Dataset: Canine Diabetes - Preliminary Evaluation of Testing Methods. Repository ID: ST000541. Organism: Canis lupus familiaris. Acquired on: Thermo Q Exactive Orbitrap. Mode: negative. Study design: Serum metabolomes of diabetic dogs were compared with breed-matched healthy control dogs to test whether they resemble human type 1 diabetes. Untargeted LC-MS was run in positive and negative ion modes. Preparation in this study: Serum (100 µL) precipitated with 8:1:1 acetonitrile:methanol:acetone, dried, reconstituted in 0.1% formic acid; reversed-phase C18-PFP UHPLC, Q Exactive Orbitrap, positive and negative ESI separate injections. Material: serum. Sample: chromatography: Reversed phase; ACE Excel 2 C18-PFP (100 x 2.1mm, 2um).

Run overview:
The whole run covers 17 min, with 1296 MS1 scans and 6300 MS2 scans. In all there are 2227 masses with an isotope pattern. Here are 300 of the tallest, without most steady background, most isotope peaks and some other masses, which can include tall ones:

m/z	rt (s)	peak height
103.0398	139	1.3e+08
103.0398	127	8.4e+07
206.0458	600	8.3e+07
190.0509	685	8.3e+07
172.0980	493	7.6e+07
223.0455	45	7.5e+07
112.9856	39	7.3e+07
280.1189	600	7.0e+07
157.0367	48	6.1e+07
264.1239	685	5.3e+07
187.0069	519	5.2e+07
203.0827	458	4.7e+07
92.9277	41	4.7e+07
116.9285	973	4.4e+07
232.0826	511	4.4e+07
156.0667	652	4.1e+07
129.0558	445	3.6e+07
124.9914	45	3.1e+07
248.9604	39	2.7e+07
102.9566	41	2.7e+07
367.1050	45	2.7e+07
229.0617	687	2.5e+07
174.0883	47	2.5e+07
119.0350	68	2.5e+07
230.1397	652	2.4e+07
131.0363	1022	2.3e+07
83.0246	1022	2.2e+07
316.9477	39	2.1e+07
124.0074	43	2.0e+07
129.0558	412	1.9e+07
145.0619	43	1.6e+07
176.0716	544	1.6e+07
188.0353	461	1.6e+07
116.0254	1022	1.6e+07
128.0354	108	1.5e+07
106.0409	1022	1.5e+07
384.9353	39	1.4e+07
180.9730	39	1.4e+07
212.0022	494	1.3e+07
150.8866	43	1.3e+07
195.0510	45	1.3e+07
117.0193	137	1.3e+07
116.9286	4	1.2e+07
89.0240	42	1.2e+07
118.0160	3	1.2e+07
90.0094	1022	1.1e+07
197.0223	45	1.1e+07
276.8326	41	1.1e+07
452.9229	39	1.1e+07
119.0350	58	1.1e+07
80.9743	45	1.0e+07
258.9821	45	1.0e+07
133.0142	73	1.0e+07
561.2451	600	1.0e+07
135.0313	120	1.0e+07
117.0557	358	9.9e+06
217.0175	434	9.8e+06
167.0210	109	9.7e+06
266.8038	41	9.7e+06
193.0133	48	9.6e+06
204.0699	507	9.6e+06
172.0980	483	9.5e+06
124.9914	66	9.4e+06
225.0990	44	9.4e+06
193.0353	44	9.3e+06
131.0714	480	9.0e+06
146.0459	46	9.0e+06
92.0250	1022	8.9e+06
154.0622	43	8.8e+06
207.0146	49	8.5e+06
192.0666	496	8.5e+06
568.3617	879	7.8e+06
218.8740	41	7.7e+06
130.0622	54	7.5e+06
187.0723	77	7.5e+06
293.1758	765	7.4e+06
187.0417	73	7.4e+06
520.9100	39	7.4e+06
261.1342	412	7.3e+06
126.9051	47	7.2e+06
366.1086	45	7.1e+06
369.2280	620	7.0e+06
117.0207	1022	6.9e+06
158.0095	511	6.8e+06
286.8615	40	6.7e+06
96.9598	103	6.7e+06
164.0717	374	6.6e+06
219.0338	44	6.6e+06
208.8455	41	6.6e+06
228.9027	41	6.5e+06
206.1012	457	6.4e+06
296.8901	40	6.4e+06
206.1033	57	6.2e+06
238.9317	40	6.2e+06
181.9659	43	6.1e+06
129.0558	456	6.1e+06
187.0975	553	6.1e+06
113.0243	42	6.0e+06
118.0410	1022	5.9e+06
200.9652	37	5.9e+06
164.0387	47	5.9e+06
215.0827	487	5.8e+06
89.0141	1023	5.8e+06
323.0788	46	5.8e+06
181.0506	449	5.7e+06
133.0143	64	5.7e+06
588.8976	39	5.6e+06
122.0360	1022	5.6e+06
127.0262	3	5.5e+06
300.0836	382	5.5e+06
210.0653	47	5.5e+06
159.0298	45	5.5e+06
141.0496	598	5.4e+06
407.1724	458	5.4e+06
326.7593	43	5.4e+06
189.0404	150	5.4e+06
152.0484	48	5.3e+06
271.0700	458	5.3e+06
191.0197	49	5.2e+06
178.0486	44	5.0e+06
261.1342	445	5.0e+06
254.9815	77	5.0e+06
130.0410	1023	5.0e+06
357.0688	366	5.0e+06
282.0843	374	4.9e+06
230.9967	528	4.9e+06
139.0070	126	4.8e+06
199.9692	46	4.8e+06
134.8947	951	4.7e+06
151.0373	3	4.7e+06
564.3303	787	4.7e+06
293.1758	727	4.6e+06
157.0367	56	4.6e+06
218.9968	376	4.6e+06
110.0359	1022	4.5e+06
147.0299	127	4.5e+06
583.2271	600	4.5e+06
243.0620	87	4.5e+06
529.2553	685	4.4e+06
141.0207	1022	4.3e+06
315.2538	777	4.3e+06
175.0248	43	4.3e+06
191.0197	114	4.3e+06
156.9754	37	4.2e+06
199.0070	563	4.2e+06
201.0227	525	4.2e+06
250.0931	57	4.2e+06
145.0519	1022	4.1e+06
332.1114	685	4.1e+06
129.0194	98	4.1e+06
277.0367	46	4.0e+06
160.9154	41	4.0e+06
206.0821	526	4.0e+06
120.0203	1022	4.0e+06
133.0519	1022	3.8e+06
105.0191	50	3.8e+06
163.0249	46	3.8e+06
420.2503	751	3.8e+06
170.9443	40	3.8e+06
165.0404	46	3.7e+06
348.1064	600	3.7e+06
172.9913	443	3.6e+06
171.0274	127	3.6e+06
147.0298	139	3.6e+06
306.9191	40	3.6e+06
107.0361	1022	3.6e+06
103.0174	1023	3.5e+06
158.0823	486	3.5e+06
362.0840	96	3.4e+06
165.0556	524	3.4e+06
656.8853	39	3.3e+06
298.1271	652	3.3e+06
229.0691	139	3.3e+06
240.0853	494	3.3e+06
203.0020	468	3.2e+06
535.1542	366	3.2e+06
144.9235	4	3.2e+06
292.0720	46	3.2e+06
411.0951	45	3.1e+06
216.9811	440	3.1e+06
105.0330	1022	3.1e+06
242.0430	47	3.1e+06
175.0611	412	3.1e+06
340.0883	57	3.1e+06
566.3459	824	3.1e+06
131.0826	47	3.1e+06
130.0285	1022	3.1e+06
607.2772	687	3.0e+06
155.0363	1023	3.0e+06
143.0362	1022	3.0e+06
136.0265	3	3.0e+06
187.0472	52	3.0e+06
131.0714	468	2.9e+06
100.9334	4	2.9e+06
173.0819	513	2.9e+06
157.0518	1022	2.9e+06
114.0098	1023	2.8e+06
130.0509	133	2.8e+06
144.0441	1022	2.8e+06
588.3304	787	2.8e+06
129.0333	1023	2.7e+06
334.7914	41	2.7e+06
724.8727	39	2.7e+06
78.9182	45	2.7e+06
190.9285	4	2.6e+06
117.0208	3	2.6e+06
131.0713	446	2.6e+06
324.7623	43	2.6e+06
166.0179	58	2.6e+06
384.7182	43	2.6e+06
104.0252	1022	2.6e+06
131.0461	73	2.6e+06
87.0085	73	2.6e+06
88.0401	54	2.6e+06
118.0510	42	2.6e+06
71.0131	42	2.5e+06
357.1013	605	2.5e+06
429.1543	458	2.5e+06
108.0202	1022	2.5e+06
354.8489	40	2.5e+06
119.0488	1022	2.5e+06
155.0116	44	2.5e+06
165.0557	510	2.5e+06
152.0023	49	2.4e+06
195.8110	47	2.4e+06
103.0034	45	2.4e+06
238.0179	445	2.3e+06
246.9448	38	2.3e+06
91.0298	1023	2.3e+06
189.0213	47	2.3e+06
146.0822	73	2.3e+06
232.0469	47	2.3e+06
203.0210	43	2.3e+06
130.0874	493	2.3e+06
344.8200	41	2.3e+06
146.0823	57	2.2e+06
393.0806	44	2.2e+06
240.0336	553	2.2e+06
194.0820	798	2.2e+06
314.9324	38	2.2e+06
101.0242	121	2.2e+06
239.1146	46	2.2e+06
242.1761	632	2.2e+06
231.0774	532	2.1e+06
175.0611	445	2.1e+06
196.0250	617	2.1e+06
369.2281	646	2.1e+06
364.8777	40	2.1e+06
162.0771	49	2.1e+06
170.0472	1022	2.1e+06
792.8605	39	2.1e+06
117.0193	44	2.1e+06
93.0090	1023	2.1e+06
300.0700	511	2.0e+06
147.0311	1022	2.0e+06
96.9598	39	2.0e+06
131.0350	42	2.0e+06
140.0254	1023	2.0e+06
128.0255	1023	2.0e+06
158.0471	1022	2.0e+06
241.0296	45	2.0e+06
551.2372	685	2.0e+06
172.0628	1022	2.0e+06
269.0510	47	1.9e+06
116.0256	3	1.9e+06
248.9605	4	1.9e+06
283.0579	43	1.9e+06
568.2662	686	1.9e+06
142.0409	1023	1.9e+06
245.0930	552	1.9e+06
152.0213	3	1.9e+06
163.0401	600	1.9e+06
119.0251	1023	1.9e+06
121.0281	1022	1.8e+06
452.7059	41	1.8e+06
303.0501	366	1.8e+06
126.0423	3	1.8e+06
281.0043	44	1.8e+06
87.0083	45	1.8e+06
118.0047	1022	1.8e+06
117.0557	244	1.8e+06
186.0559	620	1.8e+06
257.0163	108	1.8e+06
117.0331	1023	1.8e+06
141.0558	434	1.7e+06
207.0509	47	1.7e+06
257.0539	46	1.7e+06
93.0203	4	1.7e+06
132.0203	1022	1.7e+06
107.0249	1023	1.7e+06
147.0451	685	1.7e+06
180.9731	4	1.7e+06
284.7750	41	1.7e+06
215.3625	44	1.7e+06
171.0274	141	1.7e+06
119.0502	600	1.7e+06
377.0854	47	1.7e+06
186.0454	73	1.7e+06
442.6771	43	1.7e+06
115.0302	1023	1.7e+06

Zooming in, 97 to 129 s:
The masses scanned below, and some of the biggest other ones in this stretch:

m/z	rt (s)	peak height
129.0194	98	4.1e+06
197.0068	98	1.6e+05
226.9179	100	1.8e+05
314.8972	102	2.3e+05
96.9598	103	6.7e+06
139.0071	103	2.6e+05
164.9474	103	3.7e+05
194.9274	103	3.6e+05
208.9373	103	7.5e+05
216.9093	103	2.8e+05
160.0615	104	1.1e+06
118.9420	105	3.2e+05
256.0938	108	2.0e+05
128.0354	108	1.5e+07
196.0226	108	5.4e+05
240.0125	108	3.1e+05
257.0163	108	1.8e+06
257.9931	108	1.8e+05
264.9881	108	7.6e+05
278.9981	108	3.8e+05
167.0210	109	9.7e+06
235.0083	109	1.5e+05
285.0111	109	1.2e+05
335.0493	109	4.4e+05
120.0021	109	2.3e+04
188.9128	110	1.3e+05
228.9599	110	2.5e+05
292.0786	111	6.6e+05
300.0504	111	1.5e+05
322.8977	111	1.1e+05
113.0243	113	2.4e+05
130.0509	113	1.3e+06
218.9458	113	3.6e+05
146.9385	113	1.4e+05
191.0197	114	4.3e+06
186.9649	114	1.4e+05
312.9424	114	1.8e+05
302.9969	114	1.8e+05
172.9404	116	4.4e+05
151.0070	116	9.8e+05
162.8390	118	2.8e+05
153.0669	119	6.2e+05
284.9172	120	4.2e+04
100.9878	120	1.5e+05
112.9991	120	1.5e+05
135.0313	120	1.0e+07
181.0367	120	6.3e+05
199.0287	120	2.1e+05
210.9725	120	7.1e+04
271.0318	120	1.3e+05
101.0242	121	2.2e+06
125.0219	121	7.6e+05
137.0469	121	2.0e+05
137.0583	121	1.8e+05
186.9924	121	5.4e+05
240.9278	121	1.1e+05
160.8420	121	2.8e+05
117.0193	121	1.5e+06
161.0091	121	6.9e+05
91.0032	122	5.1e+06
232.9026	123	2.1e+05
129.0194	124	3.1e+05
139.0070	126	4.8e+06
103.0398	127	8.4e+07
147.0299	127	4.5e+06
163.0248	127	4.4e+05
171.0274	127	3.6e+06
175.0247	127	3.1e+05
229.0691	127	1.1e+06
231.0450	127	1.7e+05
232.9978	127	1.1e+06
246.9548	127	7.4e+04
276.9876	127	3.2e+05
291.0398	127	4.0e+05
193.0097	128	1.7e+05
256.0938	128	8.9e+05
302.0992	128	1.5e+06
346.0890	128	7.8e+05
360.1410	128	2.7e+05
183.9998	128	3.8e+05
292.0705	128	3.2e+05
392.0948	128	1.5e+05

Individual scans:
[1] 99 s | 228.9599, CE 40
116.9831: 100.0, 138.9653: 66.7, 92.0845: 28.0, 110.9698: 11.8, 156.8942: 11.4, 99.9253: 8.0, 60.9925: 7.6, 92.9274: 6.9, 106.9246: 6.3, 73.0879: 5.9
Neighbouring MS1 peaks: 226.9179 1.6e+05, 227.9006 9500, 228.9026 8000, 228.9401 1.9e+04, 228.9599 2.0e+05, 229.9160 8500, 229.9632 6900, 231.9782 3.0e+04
Likely inorganic or metal-containing ion. Estimated probability 0.80.

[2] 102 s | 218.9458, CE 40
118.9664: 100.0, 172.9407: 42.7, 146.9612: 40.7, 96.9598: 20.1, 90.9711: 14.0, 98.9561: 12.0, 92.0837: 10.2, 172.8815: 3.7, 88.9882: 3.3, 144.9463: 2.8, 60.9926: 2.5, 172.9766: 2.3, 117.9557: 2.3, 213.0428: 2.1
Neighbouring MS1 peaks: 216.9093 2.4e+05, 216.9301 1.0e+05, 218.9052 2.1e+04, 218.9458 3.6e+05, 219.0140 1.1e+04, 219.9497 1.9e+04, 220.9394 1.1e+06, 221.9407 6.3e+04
Likely inorganic or metal-containing ion. Estimated probability 0.80.

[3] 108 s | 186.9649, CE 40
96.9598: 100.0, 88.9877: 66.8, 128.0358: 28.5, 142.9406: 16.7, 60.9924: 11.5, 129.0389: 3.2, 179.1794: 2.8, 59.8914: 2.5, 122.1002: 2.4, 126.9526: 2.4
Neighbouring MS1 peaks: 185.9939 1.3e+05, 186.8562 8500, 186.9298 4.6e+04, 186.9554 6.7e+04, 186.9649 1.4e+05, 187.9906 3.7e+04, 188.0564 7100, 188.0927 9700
Neutral losses: H3PO4 to 88.9877.

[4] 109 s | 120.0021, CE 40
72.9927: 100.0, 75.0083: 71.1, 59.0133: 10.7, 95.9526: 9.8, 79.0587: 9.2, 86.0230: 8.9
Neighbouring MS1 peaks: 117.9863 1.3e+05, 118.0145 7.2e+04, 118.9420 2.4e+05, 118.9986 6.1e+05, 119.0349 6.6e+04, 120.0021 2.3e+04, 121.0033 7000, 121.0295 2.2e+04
Ion formula C3H3O5-; adduct and structure open. The selected precursor is its M+1 isotope peak. Estimated probability 0.93.

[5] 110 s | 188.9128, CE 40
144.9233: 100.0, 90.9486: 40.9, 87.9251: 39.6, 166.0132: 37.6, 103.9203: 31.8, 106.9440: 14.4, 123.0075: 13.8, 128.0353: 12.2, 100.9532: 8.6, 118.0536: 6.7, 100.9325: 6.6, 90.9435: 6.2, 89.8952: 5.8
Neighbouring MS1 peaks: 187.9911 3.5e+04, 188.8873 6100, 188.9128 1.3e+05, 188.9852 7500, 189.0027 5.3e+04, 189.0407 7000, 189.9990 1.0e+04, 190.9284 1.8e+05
Likely inorganic or metal-containing ion. Estimated probability 0.80.

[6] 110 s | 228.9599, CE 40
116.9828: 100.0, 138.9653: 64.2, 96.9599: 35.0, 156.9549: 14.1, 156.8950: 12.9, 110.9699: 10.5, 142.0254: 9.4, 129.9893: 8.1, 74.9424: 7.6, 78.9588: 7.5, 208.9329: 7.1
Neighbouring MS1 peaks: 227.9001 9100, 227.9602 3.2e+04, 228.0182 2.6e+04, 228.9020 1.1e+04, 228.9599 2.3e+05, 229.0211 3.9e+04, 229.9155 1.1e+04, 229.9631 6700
Likely inorganic or metal-containing ion. Estimated probability 0.80.

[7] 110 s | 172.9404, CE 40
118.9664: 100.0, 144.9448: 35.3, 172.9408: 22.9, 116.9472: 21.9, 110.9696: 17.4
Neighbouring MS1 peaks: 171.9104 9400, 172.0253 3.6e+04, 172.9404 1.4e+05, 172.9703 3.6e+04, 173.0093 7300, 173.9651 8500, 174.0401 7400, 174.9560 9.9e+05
Likely inorganic or metal-containing ion. Estimated probability 0.80.

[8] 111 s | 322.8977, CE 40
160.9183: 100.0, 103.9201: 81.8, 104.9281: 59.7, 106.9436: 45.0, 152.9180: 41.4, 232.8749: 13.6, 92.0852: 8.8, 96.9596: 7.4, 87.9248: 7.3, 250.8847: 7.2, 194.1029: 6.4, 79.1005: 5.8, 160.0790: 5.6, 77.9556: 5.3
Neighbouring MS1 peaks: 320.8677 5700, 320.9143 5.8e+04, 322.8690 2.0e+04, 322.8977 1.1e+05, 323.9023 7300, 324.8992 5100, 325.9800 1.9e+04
Likely inorganic or metal-containing ion. Estimated probability 0.80.

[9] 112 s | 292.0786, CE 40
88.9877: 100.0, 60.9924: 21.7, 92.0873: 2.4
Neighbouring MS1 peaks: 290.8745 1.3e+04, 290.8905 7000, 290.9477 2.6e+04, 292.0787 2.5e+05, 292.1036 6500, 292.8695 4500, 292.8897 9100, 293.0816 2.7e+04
Best ion formula, uncertain: C9H14N3O8-. Estimated probability 0.51.
Possible structures for C8H13N3O6 [M+HCOO]- (probability):
- Doranidazole, O=[N+]([O-])c1nccn1COC(CO)C(O)CO, p=15%
- something else, p=85%
Annotated peaks:
- 88.9877: C2HO4-
- 60.9924: CHO3-

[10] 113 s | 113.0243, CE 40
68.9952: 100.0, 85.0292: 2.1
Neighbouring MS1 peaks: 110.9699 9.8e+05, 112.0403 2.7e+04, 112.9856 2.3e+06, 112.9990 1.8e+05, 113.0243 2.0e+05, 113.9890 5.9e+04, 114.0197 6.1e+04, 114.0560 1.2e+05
Ion formula C5H5O3-; adduct and structure open. May be an in-source fragment. Some main peaks are unassigned, so the spectrum may be mixed. The spectrum may be mixed.

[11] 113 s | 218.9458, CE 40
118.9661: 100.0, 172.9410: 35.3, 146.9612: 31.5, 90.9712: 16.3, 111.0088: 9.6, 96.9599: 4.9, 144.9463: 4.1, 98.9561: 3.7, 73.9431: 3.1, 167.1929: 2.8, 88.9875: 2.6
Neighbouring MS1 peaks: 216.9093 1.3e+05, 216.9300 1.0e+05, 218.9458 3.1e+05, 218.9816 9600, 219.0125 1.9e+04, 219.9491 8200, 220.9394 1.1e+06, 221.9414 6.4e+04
Likely inorganic or metal-containing ion. Estimated probability 0.80.

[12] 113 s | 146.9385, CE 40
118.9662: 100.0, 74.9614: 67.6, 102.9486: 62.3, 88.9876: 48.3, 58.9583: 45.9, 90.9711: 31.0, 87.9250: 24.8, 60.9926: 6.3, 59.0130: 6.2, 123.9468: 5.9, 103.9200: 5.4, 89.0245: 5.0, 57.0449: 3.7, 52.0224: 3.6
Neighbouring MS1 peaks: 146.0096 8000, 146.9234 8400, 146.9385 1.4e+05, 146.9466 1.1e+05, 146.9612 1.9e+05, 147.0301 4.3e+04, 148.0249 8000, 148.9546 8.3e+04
Likely inorganic or metal-containing ion. Estimated probability 0.80. The spectrum may be mixed.

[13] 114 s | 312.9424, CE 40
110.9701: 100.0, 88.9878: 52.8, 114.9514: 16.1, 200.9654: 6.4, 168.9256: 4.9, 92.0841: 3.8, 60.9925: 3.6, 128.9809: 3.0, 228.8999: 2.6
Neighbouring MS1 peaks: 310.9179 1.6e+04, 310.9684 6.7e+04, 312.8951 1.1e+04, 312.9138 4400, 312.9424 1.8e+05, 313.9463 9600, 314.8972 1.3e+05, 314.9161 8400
Likely inorganic or metal-containing ion. Estimated probability 0.80.

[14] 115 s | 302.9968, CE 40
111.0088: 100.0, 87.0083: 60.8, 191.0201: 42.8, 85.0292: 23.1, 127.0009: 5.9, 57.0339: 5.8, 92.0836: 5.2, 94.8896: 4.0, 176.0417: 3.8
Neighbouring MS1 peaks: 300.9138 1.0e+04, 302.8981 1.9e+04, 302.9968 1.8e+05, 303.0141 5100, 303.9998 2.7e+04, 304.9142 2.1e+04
C8H6F3O9-; most likely C8H7F3O9 as [M-H]-. No structure assigned. Estimated probability 0.78.
Possible structures for C8H7F3O9 [M-H]- (probability):
- O=C(O)CC(O)(CC(=O)OOC(=O)C(F)(F)F)C(=O)O (in silico), p=19%
- something else, p=81%
Annotated peaks:
- 111.0088: C5H3O3-
- 87.0083: C3H3O3-
- 85.0292: C4H5O2-
- 57.0339: C3H5O-

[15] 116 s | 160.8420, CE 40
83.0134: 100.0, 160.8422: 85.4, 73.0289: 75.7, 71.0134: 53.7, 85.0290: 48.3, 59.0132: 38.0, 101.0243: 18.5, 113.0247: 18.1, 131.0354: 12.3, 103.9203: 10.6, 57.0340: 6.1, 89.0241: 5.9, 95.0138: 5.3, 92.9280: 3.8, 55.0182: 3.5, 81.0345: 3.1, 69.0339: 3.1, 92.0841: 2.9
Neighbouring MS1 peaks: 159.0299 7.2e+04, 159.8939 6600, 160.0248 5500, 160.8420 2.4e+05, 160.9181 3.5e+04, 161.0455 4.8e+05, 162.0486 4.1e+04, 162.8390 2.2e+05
Unassigned. The spectrum may be mixed.

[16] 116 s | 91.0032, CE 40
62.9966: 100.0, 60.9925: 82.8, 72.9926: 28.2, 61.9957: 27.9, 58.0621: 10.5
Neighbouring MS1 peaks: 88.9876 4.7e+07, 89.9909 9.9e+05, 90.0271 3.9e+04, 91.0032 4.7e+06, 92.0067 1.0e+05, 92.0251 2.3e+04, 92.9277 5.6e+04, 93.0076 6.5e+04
Neutral losses: H2O to 72.9926, CH2O to 60.9925.

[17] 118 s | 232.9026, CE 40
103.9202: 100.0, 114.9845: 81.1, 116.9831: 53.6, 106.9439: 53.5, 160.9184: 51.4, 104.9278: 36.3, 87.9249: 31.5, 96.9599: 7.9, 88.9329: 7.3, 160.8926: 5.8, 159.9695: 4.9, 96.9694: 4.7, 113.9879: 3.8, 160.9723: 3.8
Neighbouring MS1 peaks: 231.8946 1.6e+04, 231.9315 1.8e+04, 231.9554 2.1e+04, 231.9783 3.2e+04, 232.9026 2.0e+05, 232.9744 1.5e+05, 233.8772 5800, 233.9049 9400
Likely inorganic or metal-containing ion. Estimated probability 0.80.

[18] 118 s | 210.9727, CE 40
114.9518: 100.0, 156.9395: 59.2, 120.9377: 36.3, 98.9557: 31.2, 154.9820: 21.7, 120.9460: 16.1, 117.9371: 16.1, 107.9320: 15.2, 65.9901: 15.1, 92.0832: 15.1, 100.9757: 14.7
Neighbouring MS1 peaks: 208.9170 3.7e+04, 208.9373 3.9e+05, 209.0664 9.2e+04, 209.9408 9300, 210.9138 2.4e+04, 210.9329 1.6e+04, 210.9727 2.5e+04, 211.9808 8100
Likely inorganic or metal-containing ion. Estimated probability 0.65. The spectrum may be mixed.

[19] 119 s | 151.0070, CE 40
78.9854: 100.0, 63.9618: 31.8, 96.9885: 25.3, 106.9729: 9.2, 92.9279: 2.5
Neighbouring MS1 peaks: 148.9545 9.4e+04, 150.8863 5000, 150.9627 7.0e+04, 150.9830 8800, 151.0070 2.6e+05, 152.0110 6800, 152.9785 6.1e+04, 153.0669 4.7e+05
[M-H]- of C4H8O4S; best candidate, uncertain: 3-(methylsulfonyl)propanoic acid, CS(=O)(=O)CCC(=O)O. Estimated probability 0.50.
Possible structures for C4H8O4S [M-H]- (probability):
- 3-(methylsulfonyl)propanoic acid, CS(=O)(=O)CCC(=O)O, p=50%
- Rimboxa, CS1(=O)(O)CCC(=O)O1, p=6%
- something else, p=44%
Annotated peaks:
- 78.9854: CH3O2S- loss of C3H4O2

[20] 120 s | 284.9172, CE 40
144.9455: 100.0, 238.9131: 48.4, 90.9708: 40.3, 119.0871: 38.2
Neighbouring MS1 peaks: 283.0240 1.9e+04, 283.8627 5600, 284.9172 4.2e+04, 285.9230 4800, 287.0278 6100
Likely inorganic or metal-containing ion. Estimated probability 0.65.

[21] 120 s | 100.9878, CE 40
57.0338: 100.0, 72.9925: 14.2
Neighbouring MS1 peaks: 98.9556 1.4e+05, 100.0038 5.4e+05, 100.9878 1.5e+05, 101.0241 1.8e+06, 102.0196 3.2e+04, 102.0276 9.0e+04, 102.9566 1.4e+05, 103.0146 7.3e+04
Ion formula C3HO4-; adduct and structure open. A better scan would help confirm this. Some main peaks are unassigned, so the spectrum may be mixed. The spectrum may be mixed.

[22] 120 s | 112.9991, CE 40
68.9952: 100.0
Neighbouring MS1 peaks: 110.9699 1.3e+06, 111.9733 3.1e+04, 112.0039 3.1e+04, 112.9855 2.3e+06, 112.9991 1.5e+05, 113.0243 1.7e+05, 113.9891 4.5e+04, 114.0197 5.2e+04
Ion formula C3HN2O3-; adduct and structure open. Some main peaks are unassigned, so the spectrum may be mixed. The spectrum may be mixed.

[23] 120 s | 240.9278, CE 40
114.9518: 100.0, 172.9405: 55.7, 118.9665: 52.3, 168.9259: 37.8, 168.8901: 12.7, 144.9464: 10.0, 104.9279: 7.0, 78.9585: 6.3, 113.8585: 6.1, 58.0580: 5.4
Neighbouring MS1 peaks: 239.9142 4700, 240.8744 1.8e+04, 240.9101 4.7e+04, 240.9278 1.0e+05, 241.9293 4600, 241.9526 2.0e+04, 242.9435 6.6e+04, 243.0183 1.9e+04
Likely inorganic or metal-containing ion. Estimated probability 0.80.

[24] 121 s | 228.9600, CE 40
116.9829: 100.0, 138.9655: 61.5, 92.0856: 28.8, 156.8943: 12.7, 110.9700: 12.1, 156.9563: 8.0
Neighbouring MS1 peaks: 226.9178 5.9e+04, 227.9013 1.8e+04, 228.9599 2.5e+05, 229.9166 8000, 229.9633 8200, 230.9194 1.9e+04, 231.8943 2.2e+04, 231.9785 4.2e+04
Likely inorganic or metal-containing ion. Estimated probability 0.80.

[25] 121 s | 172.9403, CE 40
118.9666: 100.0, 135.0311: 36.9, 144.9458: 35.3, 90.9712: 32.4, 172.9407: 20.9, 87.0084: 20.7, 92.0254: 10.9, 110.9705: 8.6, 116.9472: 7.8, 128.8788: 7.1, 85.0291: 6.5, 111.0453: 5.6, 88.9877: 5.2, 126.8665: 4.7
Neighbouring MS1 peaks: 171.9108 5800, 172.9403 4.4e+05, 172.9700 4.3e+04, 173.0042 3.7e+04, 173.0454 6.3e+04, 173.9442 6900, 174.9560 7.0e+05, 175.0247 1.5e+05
Likely inorganic or metal-containing ion. A better scan would help confirm this. Estimated probability 0.78.

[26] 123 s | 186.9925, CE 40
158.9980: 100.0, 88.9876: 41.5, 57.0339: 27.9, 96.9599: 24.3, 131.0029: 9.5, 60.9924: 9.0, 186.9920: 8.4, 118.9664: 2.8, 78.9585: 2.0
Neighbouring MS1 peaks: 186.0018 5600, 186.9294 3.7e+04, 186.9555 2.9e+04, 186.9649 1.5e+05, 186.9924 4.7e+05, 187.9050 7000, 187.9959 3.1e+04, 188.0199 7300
Candidate ion formulas, none certain: C3H9O5P2- 0.15. Neutral losses: CO to 158.9980.

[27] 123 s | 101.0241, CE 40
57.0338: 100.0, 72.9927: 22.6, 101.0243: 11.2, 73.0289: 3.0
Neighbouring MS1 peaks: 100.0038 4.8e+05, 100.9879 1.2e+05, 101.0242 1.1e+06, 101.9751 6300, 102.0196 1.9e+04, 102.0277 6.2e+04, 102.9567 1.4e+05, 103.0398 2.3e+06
Ion formula C4H5O3-; adduct and structure open. Estimated probability 0.95.
Annotated peaks:
- 101.0243: C4H5O3- precursor
- 72.9927: C2HO3- loss of C2H4
- 57.0338: C3H5O- loss of CO2

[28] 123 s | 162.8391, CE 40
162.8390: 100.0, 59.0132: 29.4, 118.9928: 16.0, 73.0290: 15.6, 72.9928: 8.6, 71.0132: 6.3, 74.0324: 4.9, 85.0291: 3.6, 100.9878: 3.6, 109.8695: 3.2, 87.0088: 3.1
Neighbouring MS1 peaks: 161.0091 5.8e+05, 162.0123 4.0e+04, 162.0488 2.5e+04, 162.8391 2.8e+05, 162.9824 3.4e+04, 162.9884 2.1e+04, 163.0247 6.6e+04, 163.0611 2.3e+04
No annotation.

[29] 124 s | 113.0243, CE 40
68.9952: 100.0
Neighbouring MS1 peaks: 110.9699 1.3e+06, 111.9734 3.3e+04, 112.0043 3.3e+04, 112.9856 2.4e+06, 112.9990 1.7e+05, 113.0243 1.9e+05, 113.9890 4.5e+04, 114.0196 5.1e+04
C5H5O3-; most likely C5H6O3 as [M-H]-. No structure assigned. Some main peaks are unassigned, so the spectrum may be mixed. The spectrum may be mixed.

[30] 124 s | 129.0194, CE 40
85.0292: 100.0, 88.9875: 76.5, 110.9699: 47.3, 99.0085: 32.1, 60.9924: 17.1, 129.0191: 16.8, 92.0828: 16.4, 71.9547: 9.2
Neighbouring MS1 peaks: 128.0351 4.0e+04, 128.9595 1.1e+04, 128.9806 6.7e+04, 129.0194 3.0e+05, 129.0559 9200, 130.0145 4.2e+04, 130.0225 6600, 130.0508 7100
Ion formula C5H5O4-; adduct and structure open. Estimated probability 0.99.
Annotated peaks:
- 129.0191: C5H5O4- precursor
- 99.0085: C4H3O3- loss of CH2O
- 88.9875: C2HO4- loss of C3H4
- 85.0292: C4H5O2- loss of CO2
- 60.9924: CHO3- loss of C4H4O

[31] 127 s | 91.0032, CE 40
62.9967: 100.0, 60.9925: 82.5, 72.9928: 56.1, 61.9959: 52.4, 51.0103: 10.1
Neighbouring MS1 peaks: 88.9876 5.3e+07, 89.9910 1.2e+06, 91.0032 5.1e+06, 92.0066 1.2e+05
Neutral losses: H2O to 72.9928, CH2O to 60.9925.

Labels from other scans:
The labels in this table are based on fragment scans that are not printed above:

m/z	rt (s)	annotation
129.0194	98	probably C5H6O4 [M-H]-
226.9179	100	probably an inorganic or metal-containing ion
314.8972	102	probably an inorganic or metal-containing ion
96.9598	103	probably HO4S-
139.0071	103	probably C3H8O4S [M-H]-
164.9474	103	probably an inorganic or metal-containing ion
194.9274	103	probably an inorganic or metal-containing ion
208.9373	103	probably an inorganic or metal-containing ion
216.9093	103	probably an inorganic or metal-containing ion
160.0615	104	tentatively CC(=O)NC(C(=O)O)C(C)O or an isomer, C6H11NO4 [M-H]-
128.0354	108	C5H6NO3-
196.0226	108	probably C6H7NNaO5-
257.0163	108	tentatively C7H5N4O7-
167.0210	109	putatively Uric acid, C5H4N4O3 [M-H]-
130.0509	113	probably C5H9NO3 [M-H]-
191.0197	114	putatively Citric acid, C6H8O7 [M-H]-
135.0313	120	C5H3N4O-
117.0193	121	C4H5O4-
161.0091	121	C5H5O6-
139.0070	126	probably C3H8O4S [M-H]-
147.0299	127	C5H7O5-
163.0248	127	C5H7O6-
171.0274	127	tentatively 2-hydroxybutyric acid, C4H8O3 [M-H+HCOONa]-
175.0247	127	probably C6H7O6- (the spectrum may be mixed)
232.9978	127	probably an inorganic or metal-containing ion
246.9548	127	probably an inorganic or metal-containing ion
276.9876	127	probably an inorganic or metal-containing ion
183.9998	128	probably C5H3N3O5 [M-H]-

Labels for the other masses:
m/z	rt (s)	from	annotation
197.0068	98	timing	probably [M-H+HCOONa]- of the molecule that gives 129.0194 (C5H6O4)
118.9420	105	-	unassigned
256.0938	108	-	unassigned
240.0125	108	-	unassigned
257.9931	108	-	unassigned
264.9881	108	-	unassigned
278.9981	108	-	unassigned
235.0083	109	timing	probably [M-H+HCOONa]- of the molecule that gives 167.0210 (putatively Uric acid)
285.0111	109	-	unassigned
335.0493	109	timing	probably [2M-H]- of the molecule that gives 167.0210 (putatively Uric acid)
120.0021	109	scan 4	perhaps an isotope peak of C3H3O5-
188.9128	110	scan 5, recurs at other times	probably an inorganic or metal-containing ion (perhaps background, or a peak's tail)
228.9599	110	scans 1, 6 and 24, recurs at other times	probably an inorganic or metal-containing ion (perhaps background, or a peak's tail)
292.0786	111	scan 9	tentatively C9H14N3O8-
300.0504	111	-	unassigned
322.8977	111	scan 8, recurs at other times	probably an inorganic or metal-containing ion (perhaps background, or a peak's tail)
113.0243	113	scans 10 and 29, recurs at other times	probably C5H6O3 [M-H]- (the spectrum may be mixed) (perhaps background, or a peak's tail)
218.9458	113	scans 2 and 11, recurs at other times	probably an inorganic or metal-containing ion (perhaps background, or a peak's tail)
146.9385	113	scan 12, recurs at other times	probably an inorganic or metal-containing ion (perhaps background, or a peak's tail)
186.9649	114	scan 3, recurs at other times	unassigned (perhaps background, or a peak's tail)
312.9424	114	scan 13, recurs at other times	probably an inorganic or metal-containing ion (perhaps background, or a peak's tail)
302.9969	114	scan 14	probably C8H7F3O9 [M-H]-
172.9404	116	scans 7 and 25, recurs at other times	probably an inorganic or metal-containing ion (perhaps background, or a peak's tail)
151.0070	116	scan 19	tentatively 3-(methylsulfonyl)propanoic acid, C4H8O4S [M-H]-
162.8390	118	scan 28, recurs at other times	unassigned (perhaps background, or a peak's tail)
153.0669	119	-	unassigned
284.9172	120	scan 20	probably an inorganic or metal-containing ion
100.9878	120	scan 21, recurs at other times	probably C3HO4- (the spectrum may be mixed) (perhaps background, or a peak's tail)
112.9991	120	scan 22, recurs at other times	probably C3HN2O3- (the spectrum may be mixed) (perhaps background, or a peak's tail)
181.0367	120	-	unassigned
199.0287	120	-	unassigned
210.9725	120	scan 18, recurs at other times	probably an inorganic or metal-containing ion (perhaps background, or a peak's tail)
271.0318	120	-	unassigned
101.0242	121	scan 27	C4H5O3-
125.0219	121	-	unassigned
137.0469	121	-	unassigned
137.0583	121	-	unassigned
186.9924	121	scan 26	unassigned
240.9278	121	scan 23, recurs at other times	probably an inorganic or metal-containing ion (perhaps background, or a peak's tail)
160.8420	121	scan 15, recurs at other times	unassigned (perhaps background, or a peak's tail)
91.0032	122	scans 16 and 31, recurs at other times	unassigned (perhaps background, or a peak's tail)
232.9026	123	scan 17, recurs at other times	probably an inorganic or metal-containing ion (perhaps background, or a peak's tail)
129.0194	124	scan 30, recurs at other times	C5H5O4- (perhaps background, or a peak's tail)
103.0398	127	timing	probably [M-H]- of the molecule that gives 171.0274 (tentatively 2-hydroxybutyric acid)
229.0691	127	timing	probably [2M+Na-2H]- of the molecule that gives 171.0274 (tentatively 2-hydroxybutyric acid)
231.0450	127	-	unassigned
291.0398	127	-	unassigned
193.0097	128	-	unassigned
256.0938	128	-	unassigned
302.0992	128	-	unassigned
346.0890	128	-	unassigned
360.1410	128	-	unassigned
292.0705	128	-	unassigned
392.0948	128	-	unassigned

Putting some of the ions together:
- At 98 s, 2 masses probably come from one molecule, C5H6O4: 129.0194 [M-H]- and 197.0068 [M-H+HCOONa]-.
- At 109 s, 3 masses probably come from one molecule, putatively Uric acid (C5H4N4O3): 167.0210 [M-H]-, 235.0083 [M-H+HCOONa]- and 335.0493 [2M-H]-.
- At 127 s, 3 masses probably come from one molecule, tentatively 2-hydroxybutyric acid (C4H8O3): 171.0274 [M-H+HCOONa]-, 103.0398 [M-H]- and 229.0691 [2M+Na-2H]-.